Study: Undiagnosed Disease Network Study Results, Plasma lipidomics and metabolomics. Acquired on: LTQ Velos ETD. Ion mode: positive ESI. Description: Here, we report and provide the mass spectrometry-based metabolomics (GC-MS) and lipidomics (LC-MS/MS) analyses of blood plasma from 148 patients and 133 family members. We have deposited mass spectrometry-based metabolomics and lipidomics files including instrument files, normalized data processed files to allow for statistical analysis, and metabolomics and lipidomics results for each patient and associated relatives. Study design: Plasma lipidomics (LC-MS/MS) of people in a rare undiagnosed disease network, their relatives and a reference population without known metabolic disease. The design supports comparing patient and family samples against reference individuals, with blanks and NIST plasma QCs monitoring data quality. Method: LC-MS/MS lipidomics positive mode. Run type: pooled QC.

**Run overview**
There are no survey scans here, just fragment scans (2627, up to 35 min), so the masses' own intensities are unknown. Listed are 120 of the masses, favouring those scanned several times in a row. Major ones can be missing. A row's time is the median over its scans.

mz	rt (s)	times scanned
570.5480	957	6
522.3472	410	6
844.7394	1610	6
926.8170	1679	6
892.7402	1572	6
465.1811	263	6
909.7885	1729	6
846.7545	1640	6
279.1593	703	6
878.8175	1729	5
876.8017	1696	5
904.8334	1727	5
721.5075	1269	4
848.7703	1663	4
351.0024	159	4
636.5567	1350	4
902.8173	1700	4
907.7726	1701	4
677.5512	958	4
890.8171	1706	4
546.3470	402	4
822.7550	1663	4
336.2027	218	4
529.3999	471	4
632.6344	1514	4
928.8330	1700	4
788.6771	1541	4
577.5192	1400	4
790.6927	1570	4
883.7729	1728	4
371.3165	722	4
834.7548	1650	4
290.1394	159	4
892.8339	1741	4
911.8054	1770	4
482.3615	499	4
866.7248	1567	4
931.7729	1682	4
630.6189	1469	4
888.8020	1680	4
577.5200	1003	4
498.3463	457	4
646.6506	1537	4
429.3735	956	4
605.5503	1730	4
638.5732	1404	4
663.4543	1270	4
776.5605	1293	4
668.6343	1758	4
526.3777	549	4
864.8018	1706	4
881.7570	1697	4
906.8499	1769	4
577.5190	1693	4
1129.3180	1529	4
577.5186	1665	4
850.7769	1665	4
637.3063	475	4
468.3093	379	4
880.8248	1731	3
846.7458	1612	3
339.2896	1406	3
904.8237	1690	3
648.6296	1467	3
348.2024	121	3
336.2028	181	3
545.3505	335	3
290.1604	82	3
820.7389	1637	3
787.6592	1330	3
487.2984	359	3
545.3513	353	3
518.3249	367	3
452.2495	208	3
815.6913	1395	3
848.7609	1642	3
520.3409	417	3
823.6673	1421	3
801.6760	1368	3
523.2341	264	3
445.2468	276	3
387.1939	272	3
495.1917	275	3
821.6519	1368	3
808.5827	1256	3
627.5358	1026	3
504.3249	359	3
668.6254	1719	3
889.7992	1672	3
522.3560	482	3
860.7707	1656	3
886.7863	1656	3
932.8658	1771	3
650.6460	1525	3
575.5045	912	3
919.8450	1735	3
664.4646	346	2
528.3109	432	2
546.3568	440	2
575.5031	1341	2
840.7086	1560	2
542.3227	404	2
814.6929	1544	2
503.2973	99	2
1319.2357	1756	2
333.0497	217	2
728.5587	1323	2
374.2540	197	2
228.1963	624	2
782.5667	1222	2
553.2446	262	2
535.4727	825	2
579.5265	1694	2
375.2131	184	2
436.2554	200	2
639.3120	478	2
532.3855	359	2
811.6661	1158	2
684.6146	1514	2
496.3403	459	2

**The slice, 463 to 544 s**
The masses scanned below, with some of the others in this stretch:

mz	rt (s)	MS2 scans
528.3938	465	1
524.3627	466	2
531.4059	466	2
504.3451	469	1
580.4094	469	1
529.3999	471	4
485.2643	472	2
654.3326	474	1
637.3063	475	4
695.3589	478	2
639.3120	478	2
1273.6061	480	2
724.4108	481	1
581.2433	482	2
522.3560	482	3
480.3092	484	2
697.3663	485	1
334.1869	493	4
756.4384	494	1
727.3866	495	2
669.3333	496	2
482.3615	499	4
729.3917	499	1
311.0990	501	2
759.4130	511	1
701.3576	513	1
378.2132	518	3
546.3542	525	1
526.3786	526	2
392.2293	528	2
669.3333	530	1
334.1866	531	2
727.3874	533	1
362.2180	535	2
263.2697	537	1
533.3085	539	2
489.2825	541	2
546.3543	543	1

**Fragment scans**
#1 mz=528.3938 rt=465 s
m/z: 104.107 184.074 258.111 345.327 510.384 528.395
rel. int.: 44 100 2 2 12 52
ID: Neutral losses: H2O to 510.384. Low-mass fragments fit 104.107 C5H14NO+. Often a marker: 104.107 (choline); isomers are possible.

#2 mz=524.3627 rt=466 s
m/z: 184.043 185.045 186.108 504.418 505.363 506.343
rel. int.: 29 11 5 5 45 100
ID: The ion is C26H53NO7P+. The selected precursor is its M+2 isotope peak.

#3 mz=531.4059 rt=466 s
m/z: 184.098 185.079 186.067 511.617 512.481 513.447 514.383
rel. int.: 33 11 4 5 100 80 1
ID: Tentative composition C33H55O5+. A better scan would help confirm this. Some main peaks are unassigned, so the spectrum may be mixed.

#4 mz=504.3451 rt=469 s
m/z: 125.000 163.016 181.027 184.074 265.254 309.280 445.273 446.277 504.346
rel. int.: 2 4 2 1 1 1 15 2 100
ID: The ion is C26H51NO6P+. Class: Glycerophospholipids.
Assigned peaks:
125.000 = C2H6O4P+
163.016 = C5H8O4P+
181.027 = C5H10O5P+
184.074 = C5H15NO4P+
265.254 = C18H33O+
445.273 = C23H42O6P+ (loss of C3H9N)
504.346 = C26H51NO6P+ (precursor)

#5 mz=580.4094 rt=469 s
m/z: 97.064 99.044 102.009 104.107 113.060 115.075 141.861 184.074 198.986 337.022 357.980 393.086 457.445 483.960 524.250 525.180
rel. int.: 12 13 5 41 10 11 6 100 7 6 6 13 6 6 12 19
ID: Tentative composition C28H59N3O7P+. A better scan would help confirm this.
Assigned peaks:
97.064 = C6H9O+
99.044 = C5H7O2+
104.107 = C5H14NO+
113.060 = C6H9O2+
115.075 = C6H11O2+
184.074 = C5H15NO4P+

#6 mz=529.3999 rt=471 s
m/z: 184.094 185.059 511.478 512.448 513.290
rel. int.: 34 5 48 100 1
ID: Tentative composition C32H53N2O4+. A better scan would help confirm this. Some main peaks are unassigned, so the spectrum may be mixed.

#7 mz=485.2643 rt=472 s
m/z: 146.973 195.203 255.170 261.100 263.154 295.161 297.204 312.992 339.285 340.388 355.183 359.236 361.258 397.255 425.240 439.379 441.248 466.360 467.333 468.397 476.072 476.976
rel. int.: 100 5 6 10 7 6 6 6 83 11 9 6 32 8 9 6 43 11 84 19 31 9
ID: The ion is C23H43NaO7P+. A better scan would help confirm this.

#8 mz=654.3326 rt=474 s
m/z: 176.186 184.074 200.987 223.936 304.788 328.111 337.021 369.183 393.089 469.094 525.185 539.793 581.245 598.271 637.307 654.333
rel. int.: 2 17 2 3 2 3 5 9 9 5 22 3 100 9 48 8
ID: Tentative composition C33H54NO8P2+.
Assigned peaks:
184.074 = C5H15NO4P+
369.183 = C19H30O5P+
393.089 = C15H23O8P2+
581.245 = C29H43O8P2+ (loss of C4H11N)
598.271 = C29H46NO8P2+ (loss of C4H8)
637.307 = C33H51O8P2+ (loss of NH3)
654.333 = C33H54NO8P2+ (precursor)
Structure candidates for C33H50O8P2 [M+NH4]+, most likely first:
CC(C)(C)c1ccc(OP2(=O)OCC3(CO2)COP(=O)(Oc2ccc(C(C)(C)C)cc2C(C)(C)C)OC3)c(C(C)(C)C)c1 33%
other 67%

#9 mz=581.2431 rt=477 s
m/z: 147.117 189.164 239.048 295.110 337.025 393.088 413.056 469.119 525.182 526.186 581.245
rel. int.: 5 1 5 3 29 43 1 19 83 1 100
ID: Formula candidates: C29H43O8P2+ 0.17; C23H42NaO15+ 0.13. Neutral losses: C4H8 to 525.182. Low-mass fragments fit 147.117 C11H15+.

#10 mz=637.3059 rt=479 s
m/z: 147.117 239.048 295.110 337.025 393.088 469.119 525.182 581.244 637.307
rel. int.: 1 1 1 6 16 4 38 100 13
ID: Tentative composition C33H51O8P2+. This ion alone may not settle the call.
Assigned peaks:
337.025 = C11H15O8P2+
393.088 = C15H23O8P2+
469.119 = C21H27O8P2+ (loss of C12H24)
525.182 = C25H35O8P2+ (loss of C8H16)
581.244 = C29H43O8P2+ (loss of C4H8)
637.307 = C33H51O8P2+ (precursor)

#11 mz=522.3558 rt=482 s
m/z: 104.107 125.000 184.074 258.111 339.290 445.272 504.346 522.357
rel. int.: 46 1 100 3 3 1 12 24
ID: lysophosphatidylcholine; LPC 18:1; C26H52NO7P; [M+H]+.
Assigned peaks:
104.107 = C5H14NO+
184.074 = C5H15NO4P+
504.346 = C26H51NO6P+ (loss of H2O)
522.357 = C26H53NO7P+ (precursor)

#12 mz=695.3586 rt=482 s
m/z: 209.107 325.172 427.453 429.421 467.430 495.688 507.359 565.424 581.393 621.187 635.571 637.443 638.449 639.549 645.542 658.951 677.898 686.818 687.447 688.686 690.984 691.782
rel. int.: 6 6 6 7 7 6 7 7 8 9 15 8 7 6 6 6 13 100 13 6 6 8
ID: Tentative composition C35H57N2O8P2+. This ion alone may not settle the call. Some main peaks are unassigned, so the spectrum may be mixed.

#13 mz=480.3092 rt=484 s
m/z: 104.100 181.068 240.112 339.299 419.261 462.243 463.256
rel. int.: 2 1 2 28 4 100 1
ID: Tentative composition C23H47NO7P+. A better scan would help confirm this. Some main peaks are unassigned, so the spectrum may be mixed.

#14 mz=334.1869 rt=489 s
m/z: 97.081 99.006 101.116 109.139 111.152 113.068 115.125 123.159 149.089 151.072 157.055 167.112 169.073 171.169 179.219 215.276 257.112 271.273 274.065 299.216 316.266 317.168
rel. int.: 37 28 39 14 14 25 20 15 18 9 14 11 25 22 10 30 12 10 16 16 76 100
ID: Tentative composition C15H28NO7+. A better scan would help confirm this. Some main peaks are unassigned, so the spectrum may be mixed.

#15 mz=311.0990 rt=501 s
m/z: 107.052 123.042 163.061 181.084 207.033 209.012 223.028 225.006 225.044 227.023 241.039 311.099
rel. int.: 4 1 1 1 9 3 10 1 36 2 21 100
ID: Reads as siloxane background ion.

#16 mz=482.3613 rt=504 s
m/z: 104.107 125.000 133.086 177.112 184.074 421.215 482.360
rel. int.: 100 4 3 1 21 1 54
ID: Probably LPC O-16:0, C24H52NO6P, as [M+H]+.
Assigned peaks:
104.107 = C5H14NO+
125.000 = C2H6O4P+
184.074 = C5H15NO4P+
482.360 = C24H53NO6P+ (precursor)

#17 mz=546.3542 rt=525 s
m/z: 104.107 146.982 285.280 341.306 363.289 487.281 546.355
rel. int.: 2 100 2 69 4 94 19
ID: Probably LPC 18:0, C26H54NO7P, as [M+Na]+.
Assigned peaks:
146.982 = C2H5NaO4P+
341.306 = C21H41O3+
487.281 = C23H45NaO7P+ (loss of C3H9N)
546.355 = C26H54NNaO7P+ (precursor)

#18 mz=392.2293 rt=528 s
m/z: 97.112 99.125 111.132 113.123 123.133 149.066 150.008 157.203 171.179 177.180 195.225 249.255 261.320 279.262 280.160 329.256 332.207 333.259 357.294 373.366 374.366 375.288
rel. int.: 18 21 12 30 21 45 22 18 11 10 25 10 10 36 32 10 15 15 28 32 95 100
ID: Tentative composition C18H34NO8+. A better scan would help confirm this. Some main peaks are unassigned, so the spectrum may be mixed.

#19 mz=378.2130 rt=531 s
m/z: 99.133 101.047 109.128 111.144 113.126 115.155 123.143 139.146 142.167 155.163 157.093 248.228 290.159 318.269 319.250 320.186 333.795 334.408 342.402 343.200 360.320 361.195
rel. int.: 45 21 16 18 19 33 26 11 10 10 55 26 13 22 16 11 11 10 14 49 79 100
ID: Tentative composition C17H32NO8+. A better scan would help confirm this. Some main peaks are unassigned, so the spectrum may be mixed.

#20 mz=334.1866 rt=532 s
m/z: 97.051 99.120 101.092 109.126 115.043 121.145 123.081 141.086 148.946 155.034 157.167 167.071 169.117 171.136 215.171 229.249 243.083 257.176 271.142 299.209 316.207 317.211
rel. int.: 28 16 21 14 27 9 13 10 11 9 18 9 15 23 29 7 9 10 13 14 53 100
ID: Low-mass fragments fit 123.081 C8H11O+, 97.051 C3H5N4+.

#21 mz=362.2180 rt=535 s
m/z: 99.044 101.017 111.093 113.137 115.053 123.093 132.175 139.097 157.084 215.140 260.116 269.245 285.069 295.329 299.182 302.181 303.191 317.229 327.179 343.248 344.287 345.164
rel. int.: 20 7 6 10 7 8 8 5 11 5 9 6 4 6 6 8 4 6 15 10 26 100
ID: The ion is C17H32NO7+. A better scan would help confirm this.

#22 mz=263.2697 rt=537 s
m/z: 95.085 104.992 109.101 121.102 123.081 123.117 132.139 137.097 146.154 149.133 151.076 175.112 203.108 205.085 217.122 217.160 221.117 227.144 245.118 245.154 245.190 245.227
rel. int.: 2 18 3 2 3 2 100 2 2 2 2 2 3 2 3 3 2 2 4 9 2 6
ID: Tentative composition C14H35N2O2+.
Assigned peaks:
132.139 = C7H18NO+ (loss of C7H17NO)

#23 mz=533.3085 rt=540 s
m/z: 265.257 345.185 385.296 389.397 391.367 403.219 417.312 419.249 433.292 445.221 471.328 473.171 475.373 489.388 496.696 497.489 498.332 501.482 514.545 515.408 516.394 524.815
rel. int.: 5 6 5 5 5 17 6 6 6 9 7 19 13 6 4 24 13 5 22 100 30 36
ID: Tentative composition C28H46NaO8+. A better scan would help confirm this. Some main peaks are unassigned, so the spectrum may be mixed.

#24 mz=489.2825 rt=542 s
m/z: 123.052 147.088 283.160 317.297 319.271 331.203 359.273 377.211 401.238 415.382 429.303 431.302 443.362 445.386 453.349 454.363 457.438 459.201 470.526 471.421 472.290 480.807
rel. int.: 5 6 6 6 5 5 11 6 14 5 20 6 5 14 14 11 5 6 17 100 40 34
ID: Tentative composition C26H42NaO7+. A better scan would help confirm this. Some main peaks are unassigned, so the spectrum may be mixed.

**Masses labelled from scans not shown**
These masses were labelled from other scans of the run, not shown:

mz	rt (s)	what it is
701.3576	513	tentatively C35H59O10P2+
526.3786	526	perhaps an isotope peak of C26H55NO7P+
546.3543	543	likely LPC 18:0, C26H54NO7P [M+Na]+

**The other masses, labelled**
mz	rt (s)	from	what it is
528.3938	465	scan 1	not assigned
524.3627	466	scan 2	perhaps an isotope peak of C26H53NO7P+
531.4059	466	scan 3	tentatively C33H55O5+ (the spectrum may be mixed)
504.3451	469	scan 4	C26H51NO6P+
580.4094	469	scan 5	tentatively C28H59N3O7P+
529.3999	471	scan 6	tentatively C32H53N2O4+ (the spectrum may be mixed)
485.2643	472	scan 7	probably C23H43NaO7P+
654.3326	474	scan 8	tentatively C33H54NO8P2+
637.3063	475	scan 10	tentatively C33H51O8P2+
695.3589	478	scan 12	tentatively C35H57N2O8P2+ (the spectrum may be mixed)
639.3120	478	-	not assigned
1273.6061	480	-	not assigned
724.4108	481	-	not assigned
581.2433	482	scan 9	not assigned
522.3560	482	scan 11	LPC 18:1, C26H52NO7P [M+H]+
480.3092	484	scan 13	tentatively C23H47NO7P+ (the spectrum may be mixed)
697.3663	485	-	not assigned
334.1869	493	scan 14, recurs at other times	tentatively C15H28NO7+ (the spectrum may be mixed) (perhaps background, or a peak's tail)
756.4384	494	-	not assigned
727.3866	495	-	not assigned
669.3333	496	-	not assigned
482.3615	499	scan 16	likely LPC O-16:0, C24H52NO6P [M+H]+
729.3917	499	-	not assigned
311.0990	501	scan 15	probably a siloxane background ion
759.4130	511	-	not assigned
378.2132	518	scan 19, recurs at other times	tentatively C17H32NO8+ (the spectrum may be mixed) (perhaps background, or a peak's tail)
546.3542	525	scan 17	likely LPC 18:0, C26H54NO7P [M+Na]+
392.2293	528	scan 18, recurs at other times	tentatively C18H34NO8+ (the spectrum may be mixed) (perhaps background, or a peak's tail)
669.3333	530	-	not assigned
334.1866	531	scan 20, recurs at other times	not assigned (perhaps background, or a peak's tail)
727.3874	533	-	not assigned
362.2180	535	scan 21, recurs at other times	probably C17H32NO7+ (perhaps background, or a peak's tail)
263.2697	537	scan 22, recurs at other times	tentatively C14H35N2O2+ (perhaps background, or a peak's tail)
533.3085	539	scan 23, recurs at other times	tentatively C28H46NaO8+ (the spectrum may be mixed) (perhaps background, or a peak's tail)
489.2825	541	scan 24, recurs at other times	tentatively C26H42NaO7+ (the spectrum may be mixed) (perhaps background, or a peak's tail)